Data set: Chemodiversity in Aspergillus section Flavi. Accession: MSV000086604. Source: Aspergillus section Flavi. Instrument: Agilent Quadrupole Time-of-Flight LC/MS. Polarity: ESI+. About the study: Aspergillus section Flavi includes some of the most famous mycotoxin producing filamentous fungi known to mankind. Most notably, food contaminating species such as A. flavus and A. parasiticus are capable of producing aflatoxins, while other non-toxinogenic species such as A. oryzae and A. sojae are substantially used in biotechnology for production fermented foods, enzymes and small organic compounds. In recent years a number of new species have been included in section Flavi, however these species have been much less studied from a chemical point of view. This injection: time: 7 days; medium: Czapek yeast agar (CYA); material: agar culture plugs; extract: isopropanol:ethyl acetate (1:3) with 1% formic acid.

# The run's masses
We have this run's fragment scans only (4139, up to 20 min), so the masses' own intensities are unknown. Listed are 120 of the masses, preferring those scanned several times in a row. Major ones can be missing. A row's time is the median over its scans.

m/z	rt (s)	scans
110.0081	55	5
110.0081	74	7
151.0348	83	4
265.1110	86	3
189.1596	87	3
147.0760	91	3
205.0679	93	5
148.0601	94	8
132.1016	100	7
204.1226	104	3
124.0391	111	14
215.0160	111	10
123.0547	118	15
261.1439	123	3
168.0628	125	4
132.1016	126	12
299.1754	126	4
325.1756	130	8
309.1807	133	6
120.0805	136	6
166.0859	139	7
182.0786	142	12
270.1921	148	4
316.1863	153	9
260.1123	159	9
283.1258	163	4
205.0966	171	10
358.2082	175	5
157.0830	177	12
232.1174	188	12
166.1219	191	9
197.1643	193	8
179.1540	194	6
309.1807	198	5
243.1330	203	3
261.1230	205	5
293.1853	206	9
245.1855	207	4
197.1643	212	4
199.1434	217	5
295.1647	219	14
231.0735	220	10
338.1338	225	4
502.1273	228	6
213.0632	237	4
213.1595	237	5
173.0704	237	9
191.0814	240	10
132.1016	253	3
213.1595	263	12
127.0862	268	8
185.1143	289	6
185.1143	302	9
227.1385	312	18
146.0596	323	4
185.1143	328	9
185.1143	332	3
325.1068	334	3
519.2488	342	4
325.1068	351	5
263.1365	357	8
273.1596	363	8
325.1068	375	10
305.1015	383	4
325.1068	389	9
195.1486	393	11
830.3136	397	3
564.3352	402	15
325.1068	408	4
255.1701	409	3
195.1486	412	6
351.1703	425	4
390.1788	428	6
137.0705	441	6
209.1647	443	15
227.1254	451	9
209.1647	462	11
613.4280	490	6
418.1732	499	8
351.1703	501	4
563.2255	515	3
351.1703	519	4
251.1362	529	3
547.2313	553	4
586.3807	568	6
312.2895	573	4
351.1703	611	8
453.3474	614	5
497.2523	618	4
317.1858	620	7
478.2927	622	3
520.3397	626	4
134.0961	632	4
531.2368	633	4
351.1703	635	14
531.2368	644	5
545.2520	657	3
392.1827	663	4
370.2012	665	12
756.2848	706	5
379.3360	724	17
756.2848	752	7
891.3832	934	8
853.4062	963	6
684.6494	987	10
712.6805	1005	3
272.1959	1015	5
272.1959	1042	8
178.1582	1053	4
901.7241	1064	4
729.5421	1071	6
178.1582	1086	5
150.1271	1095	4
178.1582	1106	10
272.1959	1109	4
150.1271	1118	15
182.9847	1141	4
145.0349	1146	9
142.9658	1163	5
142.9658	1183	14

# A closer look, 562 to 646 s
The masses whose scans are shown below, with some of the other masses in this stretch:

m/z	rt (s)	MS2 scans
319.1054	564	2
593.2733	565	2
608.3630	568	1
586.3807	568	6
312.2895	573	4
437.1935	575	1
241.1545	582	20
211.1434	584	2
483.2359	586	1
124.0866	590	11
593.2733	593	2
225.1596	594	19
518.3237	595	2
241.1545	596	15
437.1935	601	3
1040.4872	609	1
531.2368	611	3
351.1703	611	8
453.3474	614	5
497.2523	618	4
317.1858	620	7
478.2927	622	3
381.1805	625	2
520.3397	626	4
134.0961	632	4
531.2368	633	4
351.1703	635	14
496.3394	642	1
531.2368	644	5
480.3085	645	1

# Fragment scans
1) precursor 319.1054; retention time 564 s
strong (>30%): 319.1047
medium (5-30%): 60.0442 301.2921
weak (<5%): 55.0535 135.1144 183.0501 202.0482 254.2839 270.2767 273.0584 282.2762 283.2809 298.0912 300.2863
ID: By mass alone: 60.0442 C2H6NO+, 55.0535 C4H7+. No formula scored well. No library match.

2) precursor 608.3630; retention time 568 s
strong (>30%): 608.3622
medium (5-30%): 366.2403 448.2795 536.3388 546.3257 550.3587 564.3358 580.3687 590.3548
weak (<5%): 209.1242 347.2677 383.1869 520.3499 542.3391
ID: Ion C28H51N5NaO8+, likely [M+Na]+ of C28H51N5O8; structure open. Likely class: Carboxylic acids and derivatives. Another ion of the same compound would help confirm this.
Assigned peaks:
- 608.3622: C28H51N5NaO8+ precursor
- 580.3687: C27H51N5NaO7+ (CO lost)
- 542.3391: C25H49N3NaO8+ (C3H2N2 lost)
- 536.3388: C25H47N5NaO6+ (C3H4O2 lost)
- 520.3499: C27H46N5O5+
- 366.2403: C22H33NNaO2+
- 347.2677: C21H35N2O2+
- 209.1242: C6H17N4O4+

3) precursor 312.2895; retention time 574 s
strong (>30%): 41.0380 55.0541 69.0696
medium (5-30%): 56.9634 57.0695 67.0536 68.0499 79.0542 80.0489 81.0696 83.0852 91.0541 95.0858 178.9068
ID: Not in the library, but it fragments like SPB 18:1;O2 offset by +12.0000 = +C. Formula C19H37NO2, [M+H]+. The scaffold is a hypothesis.
Assigned peaks:
- 95.0858: C7H11+
- 91.0541: C7H7+
- 83.0852: C6H11+
- 81.0696: C6H9+
- 80.0489: C5H6N+
- 79.0542: C6H7+
- 69.0696: C5H9+
- 68.0499: C4H6N+
- 67.0536: C5H7+
- 57.0695: C4H9+
- 55.0541: C4H7+
- 41.0380: C3H5+

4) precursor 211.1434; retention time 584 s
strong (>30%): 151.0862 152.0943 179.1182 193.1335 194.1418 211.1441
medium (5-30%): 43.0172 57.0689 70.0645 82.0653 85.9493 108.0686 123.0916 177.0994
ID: Ion C11H19N2O2+, likely [M+H]+ of C11H18N2O2; structure open. Likely class: Diazines.
Assigned peaks:
- 211.1441: C11H19N2O2+ precursor
- 194.1418: C11H18N2O+•
- 193.1335: C11H17N2O+ (H2O lost)
- 179.1182: C10H15N2O+ (CH4O lost)
- 152.0943: C8H12N2O+•
- 151.0862: C8H11N2O+ (C3H8O lost)
- 123.0916: C7H11N2+ (C4H8O2 lost)
- 108.0686: C6H8N2+•
- 82.0653: C5H8N+
- 70.0645: C4H8N+
- 57.0689: C4H9+
- 43.0172: C2H3O+
Candidates for C11H18N2O2 [M+H]+, with the chance of each:
- 1-hydroxy-3-(2-methylpropyl)-6-propan-2-ylpyrazin-2-one, CC(C)Cc1ncc(C(C)C)n(O)c1=O: 24%
- 1-hydroxy-6-(2-methylpropyl)-3-propan-2-ylpyrazin-2-one, CC(C)Cc1cnc(C(C)C)c(=O)n1O: 16%
- none of these: 60%

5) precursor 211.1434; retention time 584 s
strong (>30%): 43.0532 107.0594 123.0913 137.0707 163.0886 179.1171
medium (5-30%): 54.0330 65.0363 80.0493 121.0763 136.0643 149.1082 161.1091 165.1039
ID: The ion is C11H19N2O2+.
Assigned peaks:
- 179.1171: C10H15N2O+ (CH4O lost)
- 137.0707: C7H9N2O+ (C4H10O lost)
- 123.0913: C7H11N2+ (C4H8O2 lost)
- 121.0763: C7H9N2+ (C4H10O2 lost)
- 107.0594: C6H7N2+
- 80.0493: C5H6N+
- 54.0330: C3H4N+
- 43.0532: C3H7+
Candidates for C11H18N2O2 [M+H]+, with the chance of each:
- 3-butan-2-yl-1-hydroxy-6-propan-2-ylpyrazin-2-one, CCC(C)c1ncc(C(C)C)n(O)c1=O: 7%
- CCC(CO)c1cnc(C(C)C)c(=O)[nH]1 (in silico): 3%
- COc1nc(C(C)C)cnc1C(C)(C)O (in silico): 3%
- none of these: 87%

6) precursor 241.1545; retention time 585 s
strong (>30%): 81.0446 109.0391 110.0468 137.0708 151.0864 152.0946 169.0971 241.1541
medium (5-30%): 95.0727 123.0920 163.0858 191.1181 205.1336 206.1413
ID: Ion C12H21N2O3+, likely [M+H]+ of C12H20N2O3; structure open. Likely class: Diazines.
Assigned peaks:
- 241.1541: C12H21N2O3+ precursor
- 206.1413: C12H18N2O+•
- 205.1336: C12H17N2O+ (2 H2O lost)
- 191.1181: C11H15N2O+
- 169.0971: C8H13N2O2+ (C4H8O lost)
- 163.0858: C9H11N2O+
- 152.0946: C8H12N2O+•
- 151.0864: C8H11N2O+ (C4H10O2 lost)
- 137.0708: C7H9N2O+
- 123.0920: C7H11N2+
- 110.0468: C5H6N2O+•
- 109.0391: C5H5N2O+
- 81.0446: C4H5N2+
Candidates for C12H20N2O3 [M+H]+, with the chance of each:
- Neohydroxyaspergillic Acid, CC(C)Cc1ncc(C(O)C(C)C)n(O)c1=O: 19%
- CCC(C)(O)c1cnc(CC(C)C)c(=O)n1O: 16%
- none of these: 65%

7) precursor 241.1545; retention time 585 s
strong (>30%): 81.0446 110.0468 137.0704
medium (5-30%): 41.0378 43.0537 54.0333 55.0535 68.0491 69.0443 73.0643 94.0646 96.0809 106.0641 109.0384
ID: Ion C12H21N2O3+, likely [M+H]+ of C12H20N2O3; structure open. Likely class: Diazines.
Assigned peaks:
- 137.0704: C7H9N2O+
- 110.0468: C5H6N2O+•
- 109.0384: C5H5N2O+
- 106.0641: C7H8N+
- 96.0809: C6H10N+
- 94.0646: C6H8N+
- 81.0446: C4H5N2+
- 73.0643: C4H9O+
- 69.0443: C3H5N2+
- 68.0491: C4H6N+
- 55.0535: C4H7+
- 54.0333: C3H4N+
- 43.0537: C3H7+
- 41.0378: C3H5+
Candidates for C12H20N2O3 [M+H]+, with the chance of each:
- CCC(C)(O)c1cnc(CC(C)C)c(=O)n1O: 23%
- Neohydroxyaspergillic Acid, CC(C)Cc1ncc(C(O)C(C)C)n(O)c1=O: 19%
- none of these: 58%

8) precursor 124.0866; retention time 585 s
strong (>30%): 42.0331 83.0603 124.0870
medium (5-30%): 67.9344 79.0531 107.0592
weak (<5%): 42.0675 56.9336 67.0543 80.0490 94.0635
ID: The ion is C6H10N3+.
Assigned peaks:
- 124.0870: C6H10N3+ precursor
- 107.0592: C6H7N2+ (NH3 lost)
- 83.0603: C4H7N2+ (C2H3N lost)
- 80.0490: C5H6N+ (CH4N2 lost)
- 42.0331: C2H4N+ (C4H6N2 lost)

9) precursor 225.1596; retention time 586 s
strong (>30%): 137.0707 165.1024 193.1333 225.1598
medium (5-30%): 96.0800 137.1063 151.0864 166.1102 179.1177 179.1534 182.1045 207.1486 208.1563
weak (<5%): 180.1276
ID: The ion is C12H21N2O2+. Likely class: Diazines.
Assigned peaks:
- 225.1598: C12H21N2O2+ precursor
- 208.1563: C12H20N2O+•
- 207.1486: C12H19N2O+ (H2O lost)
- 193.1333: C11H17N2O+ (CH4O lost)
- 182.1045: C9H14N2O2+•
- 179.1534: C11H19N2+ (CH2O2 lost)
- 179.1177: C10H15N2O+ (C2H6O lost)
- 166.1102: C9H14N2O+•
- 165.1024: C9H13N2O+ (C3H8O lost)
- 151.0864: C8H11N2O+ (C4H10O lost)
- 137.1063: C8H13N2+ (C4H8O2 lost)
- 137.0707: C7H9N2O+ (C5H12O lost)
- 96.0800: C6H10N+

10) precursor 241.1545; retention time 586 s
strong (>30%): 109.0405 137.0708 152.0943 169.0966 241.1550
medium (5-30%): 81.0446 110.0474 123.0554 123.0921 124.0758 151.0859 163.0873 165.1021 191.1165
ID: Ion C12H21N2O3+, likely [M+H]+ of C12H20N2O3; structure open. Likely class: Diazines.
Assigned peaks:
- 241.1550: C12H21N2O3+ precursor
- 191.1165: C11H15N2O+
- 169.0966: C8H13N2O2+ (C4H8O lost)
- 165.1021: C9H13N2O+ (C3H8O2 lost)
- 152.0943: C8H12N2O+•
- 151.0859: C8H11N2O+ (C4H10O2 lost)
- 137.0708: C7H9N2O+
- 124.0758: C7H10NO+
- 123.0921: C7H11N2+
- 123.0554: C6H7N2O+
- 110.0474: C5H6N2O+•
- 81.0446: C4H5N2+
Candidates for C12H20N2O3 [M+H]+, with the chance of each:
- Neohydroxyaspergillic Acid, CC(C)Cc1ncc(C(O)C(C)C)n(O)c1=O: 19%
- CCC(C)(O)c1cnc(CC(C)C)c(=O)n1O: 16%
- none of these: 65%

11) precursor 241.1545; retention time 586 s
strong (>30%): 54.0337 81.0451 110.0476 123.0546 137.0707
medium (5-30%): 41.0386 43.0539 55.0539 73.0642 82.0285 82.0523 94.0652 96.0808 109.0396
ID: Ion C12H21N2O3+, likely [M+H]+ of C12H20N2O3; structure open. Likely class: Diazines.
Assigned peaks:
- 137.0707: C7H9N2O+
- 123.0546: C6H7N2O+
- 110.0476: C5H6N2O+•
- 109.0396: C5H5N2O+
- 96.0808: C6H10N+
- 94.0652: C6H8N+
- 82.0285: C4H4NO+
- 81.0451: C4H5N2+
- 73.0642: C4H9O+
- 55.0539: C4H7+
- 54.0337: C3H4N+
- 43.0539: C3H7+
- 41.0386: C3H5+
Candidates for C12H20N2O3 [M+H]+, with the chance of each:
- CCC(C)(O)c1cnc(CC(C)C)c(=O)n1O: 23%
- Neohydroxyaspergillic Acid, CC(C)Cc1ncc(C(O)C(C)C)n(O)c1=O: 19%
- none of these: 58%

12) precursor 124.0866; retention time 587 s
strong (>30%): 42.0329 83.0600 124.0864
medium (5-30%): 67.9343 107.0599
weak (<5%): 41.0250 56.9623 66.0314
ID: The ion is C6H10N3+.
Assigned peaks:
- 124.0864: C6H10N3+ precursor
- 107.0599: C6H7N2+ (NH3 lost)
- 83.0600: C4H7N2+ (C2H3N lost)
- 42.0329: C2H4N+ (C4H6N2 lost)

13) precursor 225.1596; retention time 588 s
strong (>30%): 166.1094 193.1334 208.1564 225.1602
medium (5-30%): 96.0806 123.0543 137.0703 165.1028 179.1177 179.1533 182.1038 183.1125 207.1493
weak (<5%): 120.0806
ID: The ion is C12H21N2O2+. Likely class: Diazines.
Assigned peaks:
- 225.1602: C12H21N2O2+ precursor
- 208.1564: C12H20N2O+•
- 207.1493: C12H19N2O+ (H2O lost)
- 193.1334: C11H17N2O+ (CH4O lost)
- 183.1125: C9H15N2O2+ (C3H6 lost)
- 182.1038: C9H14N2O2+•
- 179.1533: C11H19N2+ (CH2O2 lost)
- 179.1177: C10H15N2O+ (C2H6O lost)
- 166.1094: C9H14N2O+•
- 165.1028: C9H13N2O+ (C3H8O lost)
- 137.0703: C7H9N2O+ (C5H12O lost)
- 123.0543: C6H7N2O+
- 96.0806: C6H10N+

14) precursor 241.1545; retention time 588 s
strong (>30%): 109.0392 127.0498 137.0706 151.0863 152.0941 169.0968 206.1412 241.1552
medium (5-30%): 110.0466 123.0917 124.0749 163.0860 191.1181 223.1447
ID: Ion C12H21N2O3+, likely [M+H]+ of C12H20N2O3; structure open. Likely class: Diazines.
Assigned peaks:
- 241.1552: C12H21N2O3+ precursor
- 206.1412: C12H18N2O+•
- 191.1181: C11H15N2O+
- 169.0968: C8H13N2O2+ (C4H8O lost)
- 163.0860: C9H11N2O+
- 152.0941: C8H12N2O+•
- 151.0863: C8H11N2O+ (C4H10O2 lost)
- 137.0706: C7H9N2O+
- 127.0498: C5H7N2O2+
- 124.0749: C7H10NO+
- 123.0917: C7H11N2+
- 110.0466: C5H6N2O+•
- 109.0392: C5H5N2O+
Candidates for C12H20N2O3 [M+H]+, with the chance of each:
- Neohydroxyaspergillic Acid, CC(C)Cc1ncc(C(O)C(C)C)n(O)c1=O: 19%
- CCC(C)(O)c1cnc(CC(C)C)c(=O)n1O: 16%
- none of these: 65%

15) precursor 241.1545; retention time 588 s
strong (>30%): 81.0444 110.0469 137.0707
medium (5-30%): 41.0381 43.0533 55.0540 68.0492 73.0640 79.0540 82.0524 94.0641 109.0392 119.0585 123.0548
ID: Ion C12H21N2O3+, likely [M+H]+ of C12H20N2O3; structure open. Likely class: Diazines.
Assigned peaks:
- 137.0707: C7H9N2O+
- 123.0548: C6H7N2O+
- 110.0469: C5H6N2O+•
- 109.0392: C5H5N2O+
- 94.0641: C6H8N+
- 81.0444: C4H5N2+
- 79.0540: C6H7+
- 73.0640: C4H9O+
- 68.0492: C4H6N+
- 55.0540: C4H7+
- 43.0533: C3H7+
- 41.0381: C3H5+
Candidates for C12H20N2O3 [M+H]+, with the chance of each:
- CCC(C)(O)c1cnc(CC(C)C)c(=O)n1O: 23%
- Neohydroxyaspergillic Acid, CC(C)Cc1ncc(C(O)C(C)C)n(O)c1=O: 19%
- none of these: 58%

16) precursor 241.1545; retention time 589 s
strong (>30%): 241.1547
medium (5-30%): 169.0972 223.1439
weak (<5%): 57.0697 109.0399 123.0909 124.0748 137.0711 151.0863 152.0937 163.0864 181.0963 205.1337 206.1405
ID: Ion C12H21N2O3+, likely [M+H]+ of C12H20N2O3; structure open. Likely class: Diazines.
Assigned peaks:
- 241.1547: C12H21N2O3+ precursor
- 223.1439: C12H19N2O2+ (H2O lost)
- 206.1405: C12H18N2O+•
- 205.1337: C12H17N2O+ (2 H2O lost)
- 181.0963: C9H13N2O2+ (C3H8O lost)
- 169.0972: C8H13N2O2+ (C4H8O lost)
- 163.0864: C9H11N2O+
- 152.0937: C8H12N2O+•
- 151.0863: C8H11N2O+ (C4H10O2 lost)
- 137.0711: C7H9N2O+
- 124.0748: C7H10NO+
- 123.0909: C7H11N2+
- 109.0399: C5H5N2O+
- 57.0697: C4H9+
Candidates for C12H20N2O3 [M+H]+, with the chance of each:
- CC(C)Cc1ncc(C(O)C(C)C)[n+]([O-])c1O: 29%
- CCC(C)(O)c1cnc(CC(C)C)c(=O)n1O: 14%
- none of these: 57%

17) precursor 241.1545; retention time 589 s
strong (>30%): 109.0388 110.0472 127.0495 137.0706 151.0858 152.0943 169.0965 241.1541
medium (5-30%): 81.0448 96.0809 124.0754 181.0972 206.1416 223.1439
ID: Ion C12H21N2O3+, likely [M+H]+ of C12H20N2O3; structure open. Likely class: Diazines.
Assigned peaks:
- 241.1541: C12H21N2O3+ precursor
- 223.1439: C12H19N2O2+ (H2O lost)
- 206.1416: C12H18N2O+•
- 181.0972: C9H13N2O2+ (C3H8O lost)
- 169.0965: C8H13N2O2+ (C4H8O lost)
- 152.0943: C8H12N2O+•
- 151.0858: C8H11N2O+ (C4H10O2 lost)
- 137.0706: C7H9N2O+
- 127.0495: C5H7N2O2+
- 124.0754: C7H10NO+
- 110.0472: C5H6N2O+•
- 109.0388: C5H5N2O+
- 96.0809: C6H10N+
- 81.0448: C4H5N2+
Candidates for C12H20N2O3 [M+H]+, with the chance of each:
- Neohydroxyaspergillic Acid, CC(C)Cc1ncc(C(O)C(C)C)n(O)c1=O: 19%
- CCC(C)(O)c1cnc(CC(C)C)c(=O)n1O: 16%
- none of these: 65%

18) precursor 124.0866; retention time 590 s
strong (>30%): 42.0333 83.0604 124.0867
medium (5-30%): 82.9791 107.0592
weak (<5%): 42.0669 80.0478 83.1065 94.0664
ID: The ion is C6H10N3+.
Assigned peaks:
- 124.0867: C6H10N3+ precursor
- 107.0592: C6H7N2+ (NH3 lost)
- 83.0604: C4H7N2+ (C2H3N lost)
- 42.0333: C2H4N+ (C4H6N2 lost)

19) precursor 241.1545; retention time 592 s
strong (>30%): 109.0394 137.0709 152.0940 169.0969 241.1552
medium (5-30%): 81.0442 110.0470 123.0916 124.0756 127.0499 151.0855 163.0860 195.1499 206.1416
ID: Ion C12H21N2O3+, likely [M+H]+ of C12H20N2O3; structure open. Likely class: Diazines.
Assigned peaks:
- 241.1552: C12H21N2O3+ precursor
- 206.1416: C12H18N2O+•
- 169.0969: C8H13N2O2+ (C4H8O lost)
- 163.0860: C9H11N2O+
- 152.0940: C8H12N2O+•
- 151.0855: C8H11N2O+ (C4H10O2 lost)
- 137.0709: C7H9N2O+
- 127.0499: C5H7N2O2+
- 124.0756: C7H10NO+
- 123.0916: C7H11N2+
- 110.0470: C5H6N2O+•
- 109.0394: C5H5N2O+
- 81.0442: C4H5N2+
Candidates for C12H20N2O3 [M+H]+, with the chance of each:
- Neohydroxyaspergillic Acid, CC(C)Cc1ncc(C(O)C(C)C)n(O)c1=O: 19%
- CCC(C)(O)c1cnc(CC(C)C)c(=O)n1O: 16%
- none of these: 65%

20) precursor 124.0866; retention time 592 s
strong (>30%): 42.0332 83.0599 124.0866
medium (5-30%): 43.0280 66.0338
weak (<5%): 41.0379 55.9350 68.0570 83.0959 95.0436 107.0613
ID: The ion is C6H10N3+.
Assigned peaks:
- 124.0866: C6H10N3+ precursor
- 83.0599: C4H7N2+ (C2H3N lost)
- 66.0338: C4H4N+ (C2H6N2 lost)
- 42.0332: C2H4N+ (C4H6N2 lost)

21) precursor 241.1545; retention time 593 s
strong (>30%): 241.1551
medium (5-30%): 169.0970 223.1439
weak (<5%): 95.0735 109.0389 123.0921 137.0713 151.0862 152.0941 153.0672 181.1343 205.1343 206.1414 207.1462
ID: Ion C12H21N2O3+, likely [M+H]+ of C12H20N2O3; structure open. Likely class: Diazines.
Assigned peaks:
- 241.1551: C12H21N2O3+ precursor
- 223.1439: C12H19N2O2+ (H2O lost)
- 206.1414: C12H18N2O+•
- 169.0970: C8H13N2O2+ (C4H8O lost)
- 152.0941: C8H12N2O+•
- 151.0862: C8H11N2O+ (C4H10O2 lost)
- 137.0713: C7H9N2O+
- 123.0921: C7H11N2+
- 109.0389: C5H5N2O+
Candidates for C12H20N2O3 [M+H]+, with the chance of each:
- CC(C)Cc1ncc(C(O)C(C)C)[n+]([O-])c1O: 29%
- CCC(C)(O)c1cnc(CC(C)C)c(=O)n1O: 14%
- none of these: 57%

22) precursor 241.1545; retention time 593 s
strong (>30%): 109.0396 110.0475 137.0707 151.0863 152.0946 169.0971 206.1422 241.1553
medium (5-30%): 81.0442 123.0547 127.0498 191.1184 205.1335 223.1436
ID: Ion C12H21N2O3+, likely [M+H]+ of C12H20N2O3; structure open. Likely class: Diazines.
Assigned peaks:
- 241.1553: C12H21N2O3+ precursor
- 223.1436: C12H19N2O2+ (H2O lost)
- 205.1335: C12H17N2O+ (2 H2O lost)
- 191.1184: C11H15N2O+
- 169.0971: C8H13N2O2+ (C4H8O lost)
- 152.0946: C8H12N2O+•
- 151.0863: C8H11N2O+ (C4H10O2 lost)
- 137.0707: C7H9N2O+
- 127.0498: C5H7N2O2+
- 123.0547: C6H7N2O+
- 110.0475: C5H6N2O+•
- 109.0396: C5H5N2O+
- 81.0442: C4H5N2+
Candidates for C12H20N2O3 [M+H]+, with the chance of each:
- Neohydroxyaspergillic Acid, CC(C)Cc1ncc(C(O)C(C)C)n(O)c1=O: 19%
- CCC(C)(O)c1cnc(CC(C)C)c(=O)n1O: 16%
- none of these: 65%

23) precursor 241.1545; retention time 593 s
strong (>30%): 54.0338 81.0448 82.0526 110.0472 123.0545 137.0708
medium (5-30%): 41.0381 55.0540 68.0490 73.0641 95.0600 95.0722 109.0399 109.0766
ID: Ion C12H21N2O3+, likely [M+H]+ of C12H20N2O3; structure open.
Assigned peaks:
- 137.0708: C7H9N2O+
- 123.0545: C6H7N2O+
- 110.0472: C5H6N2O+•
- 109.0766: C6H9N2+
- 109.0399: C5H5N2O+
- 95.0600: C5H7N2+
- 81.0448: C4H5N2+
- 73.0641: C4H9O+
- 68.0490: C4H6N+
- 55.0540: C4H7+
- 54.0338: C3H4N+
- 41.0381: C3H5+
Candidates for C12H20N2O3 [M+H]+, with the chance of each:
- CCC(C)(O)c1cnc(CC(C)C)c(=O)n1O: 23%
- Neohydroxyaspergillic Acid, CC(C)Cc1ncc(C(O)C(C)C)n(O)c1=O: 19%
- none of these: 58%

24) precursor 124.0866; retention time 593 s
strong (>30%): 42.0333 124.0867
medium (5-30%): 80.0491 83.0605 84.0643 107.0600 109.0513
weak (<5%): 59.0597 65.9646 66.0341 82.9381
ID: The ion is C6H10N3+.
Assigned peaks:
- 124.0867: C6H10N3+ precursor
- 107.0600: C6H7N2+ (NH3 lost)
- 83.0605: C4H7N2+ (C2H3N lost)
- 80.0491: C5H6N+ (CH4N2 lost)
- 66.0341: C4H4N+ (C2H6N2 lost)
- 42.0333: C2H4N+ (C4H6N2 lost)

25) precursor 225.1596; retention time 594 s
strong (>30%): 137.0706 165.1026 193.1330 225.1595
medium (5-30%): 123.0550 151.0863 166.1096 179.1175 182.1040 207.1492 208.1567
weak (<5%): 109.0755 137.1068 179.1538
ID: The ion is C12H21N2O2+. Likely class: Diazines.
Assigned peaks:
- 225.1595: C12H21N2O2+ precursor
- 208.1567: C12H20N2O+•
- 207.1492: C12H19N2O+ (H2O lost)
- 193.1330: C11H17N2O+ (CH4O lost)
- 179.1538: C11H19N2+ (CH2O2 lost)
- 179.1175: C10H15N2O+ (C2H6O lost)
- 166.1096: C9H14N2O+•
- 165.1026: C9H13N2O+ (C3H8O lost)
- 151.0863: C8H11N2O+ (C4H10O lost)
- 137.1068: C8H13N2+ (C4H8O2 lost)
- 137.0706: C7H9N2O+ (C5H12O lost)
- 123.0550: C6H7N2O+
- 109.0755: C6H9N2+

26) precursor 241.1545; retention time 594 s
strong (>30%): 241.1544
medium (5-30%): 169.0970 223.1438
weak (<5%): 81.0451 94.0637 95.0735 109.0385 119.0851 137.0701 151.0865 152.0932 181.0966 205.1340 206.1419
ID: Ion C12H21N2O3+, likely [M+H]+ of C12H20N2O3; structure open. Likely class: Diazines.
Assigned peaks:
- 241.1544: C12H21N2O3+ precursor
- 223.1438: C12H19N2O2+ (H2O lost)
- 205.1340: C12H17N2O+ (2 H2O lost)
- 181.0966: C9H13N2O2+ (C3H8O lost)
- 169.0970: C8H13N2O2+ (C4H8O lost)
- 152.0932: C8H12N2O+•
- 151.0865: C8H11N2O+ (C4H10O2 lost)
- 137.0701: C7H9N2O+
- 119.0851: C9H11+
- 109.0385: C5H5N2O+
- 81.0451: C4H5N2+
Candidates for C12H20N2O3 [M+H]+, with the chance of each:
- CC(C)Cc1ncc(C(O)C(C)C)[n+]([O-])c1O: 29%
- CCC(C)(O)c1cnc(CC(C)C)c(=O)n1O: 14%
- none of these: 57%

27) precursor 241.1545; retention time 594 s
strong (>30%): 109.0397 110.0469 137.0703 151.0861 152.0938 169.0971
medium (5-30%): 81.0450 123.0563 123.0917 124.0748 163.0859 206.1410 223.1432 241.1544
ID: Ion C12H21N2O3+, likely [M+H]+ of C12H20N2O3; structure open. Likely class: Diazines.
Assigned peaks:
- 241.1544: C12H21N2O3+ precursor
- 223.1432: C12H19N2O2+ (H2O lost)
- 206.1410: C12H18N2O+•
- 169.0971: C8H13N2O2+ (C4H8O lost)
- 163.0859: C9H11N2O+
- 152.0938: C8H12N2O+•
- 151.0861: C8H11N2O+ (C4H10O2 lost)
- 137.0703: C7H9N2O+
- 124.0748: C7H10NO+
- 123.0917: C7H11N2+
- 110.0469: C5H6N2O+•
- 109.0397: C5H5N2O+
- 81.0450: C4H5N2+
Candidates for C12H20N2O3 [M+H]+, with the chance of each:
- Neohydroxyaspergillic Acid, CC(C)Cc1ncc(C(O)C(C)C)n(O)c1=O: 19%
- CCC(C)(O)c1cnc(CC(C)C)c(=O)n1O: 16%
- none of these: 65%

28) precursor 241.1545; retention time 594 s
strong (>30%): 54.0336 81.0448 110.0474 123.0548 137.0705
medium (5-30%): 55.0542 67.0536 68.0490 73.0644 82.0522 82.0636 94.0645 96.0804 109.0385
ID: Ion C12H21N2O3+, likely [M+H]+ of C12H20N2O3; structure open. Likely class: Diazines.
Assigned peaks:
- 137.0705: C7H9N2O+
- 123.0548: C6H7N2O+
- 110.0474: C5H6N2O+•
- 109.0385: C5H5N2O+
- 96.0804: C6H10N+
- 94.0645: C6H8N+
- 81.0448: C4H5N2+
- 73.0644: C4H9O+
- 68.0490: C4H6N+
- 67.0536: C5H7+
- 55.0542: C4H7+
- 54.0336: C3H4N+
Candidates for C12H20N2O3 [M+H]+, with the chance of each:
- CCC(C)(O)c1cnc(CC(C)C)c(=O)n1O: 23%
- Neohydroxyaspergillic Acid, CC(C)Cc1ncc(C(O)C(C)C)n(O)c1=O: 19%
- none of these: 58%

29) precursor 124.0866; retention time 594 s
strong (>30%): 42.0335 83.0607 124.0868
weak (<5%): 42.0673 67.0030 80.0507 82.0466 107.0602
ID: The ion is C6H10N3+.
Assigned peaks:
- 124.0868: C6H10N3+ precursor
- 107.0602: C6H7N2+ (NH3 lost)
- 83.0607: C4H7N2+ (C2H3N lost)
- 42.0335: C2H4N+ (C4H6N2 lost)

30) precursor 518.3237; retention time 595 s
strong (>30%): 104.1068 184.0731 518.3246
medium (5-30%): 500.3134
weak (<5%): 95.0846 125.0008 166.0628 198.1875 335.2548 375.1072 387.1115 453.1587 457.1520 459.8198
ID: Fragments are those of a lysophosphatidylcholine. Mass fits LPC 18:3, C26H48NO7P, as [M+H]+.
Assigned peaks:
- 518.3246: C26H49NO7P+ precursor
- 500.3134: C26H47NO6P+ (H2O lost)
- 184.0731: C5H15NO4P+
- 104.1068: C5H14NO+

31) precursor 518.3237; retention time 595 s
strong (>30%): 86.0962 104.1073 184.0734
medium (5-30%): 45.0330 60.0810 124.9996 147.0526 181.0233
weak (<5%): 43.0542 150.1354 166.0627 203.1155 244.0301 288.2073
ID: [M+H]+ of LPC 18:3, C26H48NO7P (rule-based lipid annotation). Double-bond position and branching are not determined.
Assigned peaks:
- 184.0734: C5H15NO4P+
- 166.0627: C5H13NO3P+
- 124.9996: C2H6O4P+
- 104.1073: C5H14NO+
- 86.0962: C5H12N+
- 60.0810: C3H10N+
- 45.0330: C2H5O+

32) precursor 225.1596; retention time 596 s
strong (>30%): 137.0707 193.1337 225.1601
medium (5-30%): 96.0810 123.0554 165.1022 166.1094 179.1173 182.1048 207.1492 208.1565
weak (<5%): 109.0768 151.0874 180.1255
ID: The ion is C12H21N2O2+. Likely class: Diazines.
Assigned peaks:
- 225.1601: C12H21N2O2+ precursor
- 208.1565: C12H20N2O+•
- 207.1492: C12H19N2O+ (H2O lost)
- 193.1337: C11H17N2O+ (CH4O lost)
- 179.1173: C10H15N2O+ (C2H6O lost)
- 166.1094: C9H14N2O+•
- 165.1022: C9H13N2O+ (C3H8O lost)
- 137.0707: C7H9N2O+ (C5H12O lost)
- 123.0554: C6H7N2O+
- 96.0810: C6H10N+

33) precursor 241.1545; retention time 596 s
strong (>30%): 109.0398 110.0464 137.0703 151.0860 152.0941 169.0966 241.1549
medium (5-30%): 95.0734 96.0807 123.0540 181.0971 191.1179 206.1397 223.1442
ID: Ion C12H21N2O3+, likely [M+H]+ of C12H20N2O3; structure open. Likely class: Diazines.
Assigned peaks:
- 241.1549: C12H21N2O3+ precursor
- 223.1442: C12H19N2O2+ (H2O lost)
- 191.1179: C11H15N2O+
- 181.0971: C9H13N2O2+ (C3H8O lost)
- 169.0966: C8H13N2O2+ (C4H8O lost)
- 152.0941: C8H12N2O+•
- 151.0860: C8H11N2O+ (C4H10O2 lost)
- 137.0703: C7H9N2O+
- 123.0540: C6H7N2O+
- 110.0464: C5H6N2O+•
- 109.0398: C5H5N2O+
- 96.0807: C6H10N+
Candidates for C12H20N2O3 [M+H]+, with the chance of each:
- Neohydroxyaspergillic Acid, CC(C)Cc1ncc(C(O)C(C)C)n(O)c1=O: 19%
- CCC(C)(O)c1cnc(CC(C)C)c(=O)n1O: 16%
- none of these: 65%

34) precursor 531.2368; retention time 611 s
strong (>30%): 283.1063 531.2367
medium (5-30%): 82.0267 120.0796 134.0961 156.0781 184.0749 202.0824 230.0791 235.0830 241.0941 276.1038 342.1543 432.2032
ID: Best ion formula, uncertain: C31H32N4NaO3+.
Assigned peaks:
- 531.2367: C31H32N4NaO3+ precursor
- 432.2032: C27H27N3NaO+ (C4H5NO2 lost)
- 283.1063: C16H15N2O3+
- 241.0941: C12H14N2NaO2+
- 184.0749: C12H10NO+
- 156.0781: C9H11NNa+
- 134.0961: C9H12N+
- 120.0796: C8H10N+
- 82.0267: C2H5NNaO+
Candidates for C31H32N4O3 [M+Na]+, with the chance of each:
- Miyakamide A1, CC(=O)NC(Cc1ccccc1)C(=O)N(C)C(Cc1ccccc1)C(=O)NC=Cc1c[nH]c2ccccc12: 39%
- none of these: 61%

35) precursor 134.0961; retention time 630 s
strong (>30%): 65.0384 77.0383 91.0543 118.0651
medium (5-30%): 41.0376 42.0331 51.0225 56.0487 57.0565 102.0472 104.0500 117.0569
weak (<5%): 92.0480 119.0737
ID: The ion is C9H12N+.
Assigned peaks:
- 118.0651: C8H8N+ (CH4 lost)
- 104.0500: C7H6N+ (C2H6 lost)
- 91.0543: C7H7+ (C2H5N lost)
- 77.0383: C6H5+ (C3H7N lost)
- 65.0384: C5H5+ (C4H7N lost)
- 56.0487: C3H6N+ (C6H6 lost)
- 51.0225: C4H3+ (C5H9N lost)
- 42.0331: C2H4N+ (C7H8 lost)
- 41.0376: C3H5+ (C6H7N lost)

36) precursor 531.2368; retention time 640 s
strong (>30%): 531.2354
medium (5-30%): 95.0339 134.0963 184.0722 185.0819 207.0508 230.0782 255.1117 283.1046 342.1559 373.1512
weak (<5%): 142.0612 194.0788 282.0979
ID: Likely Miyakamide A1, CC(=O)NC(Cc1ccccc1)C(=O)N(C)C(Cc1ccccc1)C(=O)NC=Cc1c[nH]c2ccccc12 or a close isomer (C31H32N4O3, [M+Na]+).
Assigned peaks:
- 531.2354: C31H32N4NaO3+ precursor
- 373.1512: C21H22N2NaO3+
- 342.1559: C20H21N3NaO+
- 283.1046: C14H16N2NaO3+
- 282.0979: C14H15N2NaO3+•
- 255.1117: C15H15N2O2+
- 230.0782: C11H13NNaO3+
- 207.0508: C8H7N4O3+
- 194.0788: C8H13NNaO3+
- 185.0819: C10H9N4+
- 142.0612: C5H8N3O2+
- 134.0963: C9H12N+

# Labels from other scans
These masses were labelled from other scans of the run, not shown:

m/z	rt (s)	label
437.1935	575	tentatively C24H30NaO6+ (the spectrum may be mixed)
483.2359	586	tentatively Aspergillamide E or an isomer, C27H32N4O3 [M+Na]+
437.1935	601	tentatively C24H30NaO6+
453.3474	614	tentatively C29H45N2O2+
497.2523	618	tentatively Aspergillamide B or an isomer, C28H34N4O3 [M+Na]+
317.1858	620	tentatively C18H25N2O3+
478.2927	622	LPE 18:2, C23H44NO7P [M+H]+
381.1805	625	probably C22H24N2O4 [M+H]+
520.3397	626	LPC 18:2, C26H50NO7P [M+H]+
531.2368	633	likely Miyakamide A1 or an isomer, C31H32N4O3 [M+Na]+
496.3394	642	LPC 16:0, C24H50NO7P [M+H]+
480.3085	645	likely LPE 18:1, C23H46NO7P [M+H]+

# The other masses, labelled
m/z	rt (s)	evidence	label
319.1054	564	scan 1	unassigned
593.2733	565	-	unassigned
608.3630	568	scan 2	probably C28H51N5O8 [M+Na]+
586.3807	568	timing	probably [M+H]+ of the molecule that gives 608.3630 (C28H51N5O8)
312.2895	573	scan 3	probably C19H37NO2 [M+H]+
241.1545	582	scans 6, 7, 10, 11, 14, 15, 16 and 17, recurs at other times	probably C12H20N2O3 [M+H]+ (perhaps background, or a peak's tail)
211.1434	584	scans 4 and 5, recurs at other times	probably C11H18N2O2 [M+H]+ (perhaps background, or a peak's tail)
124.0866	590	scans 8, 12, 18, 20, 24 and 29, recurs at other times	C6H10N3+ (perhaps background, or a peak's tail)
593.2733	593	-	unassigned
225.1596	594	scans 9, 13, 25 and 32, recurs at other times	C12H21N2O2+ (perhaps background, or a peak's tail)
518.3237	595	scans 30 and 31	LPC 18:3, C26H48NO7P [M+H]+
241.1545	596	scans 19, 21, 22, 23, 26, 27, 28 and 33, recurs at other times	probably C12H20N2O3 [M+H]+ (perhaps background, or a peak's tail)
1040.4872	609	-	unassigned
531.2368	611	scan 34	tentatively C31H32N4NaO3+
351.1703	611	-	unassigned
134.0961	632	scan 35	C9H12N+
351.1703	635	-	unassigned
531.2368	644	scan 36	likely Miyakamide A1 or an isomer, C31H32N4O3 [M+Na]+

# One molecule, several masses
- At 568 s, 2 masses probably come from one molecule, C28H51N5O8: 608.3630 [M+Na]+ and 586.3807 [M+H]+.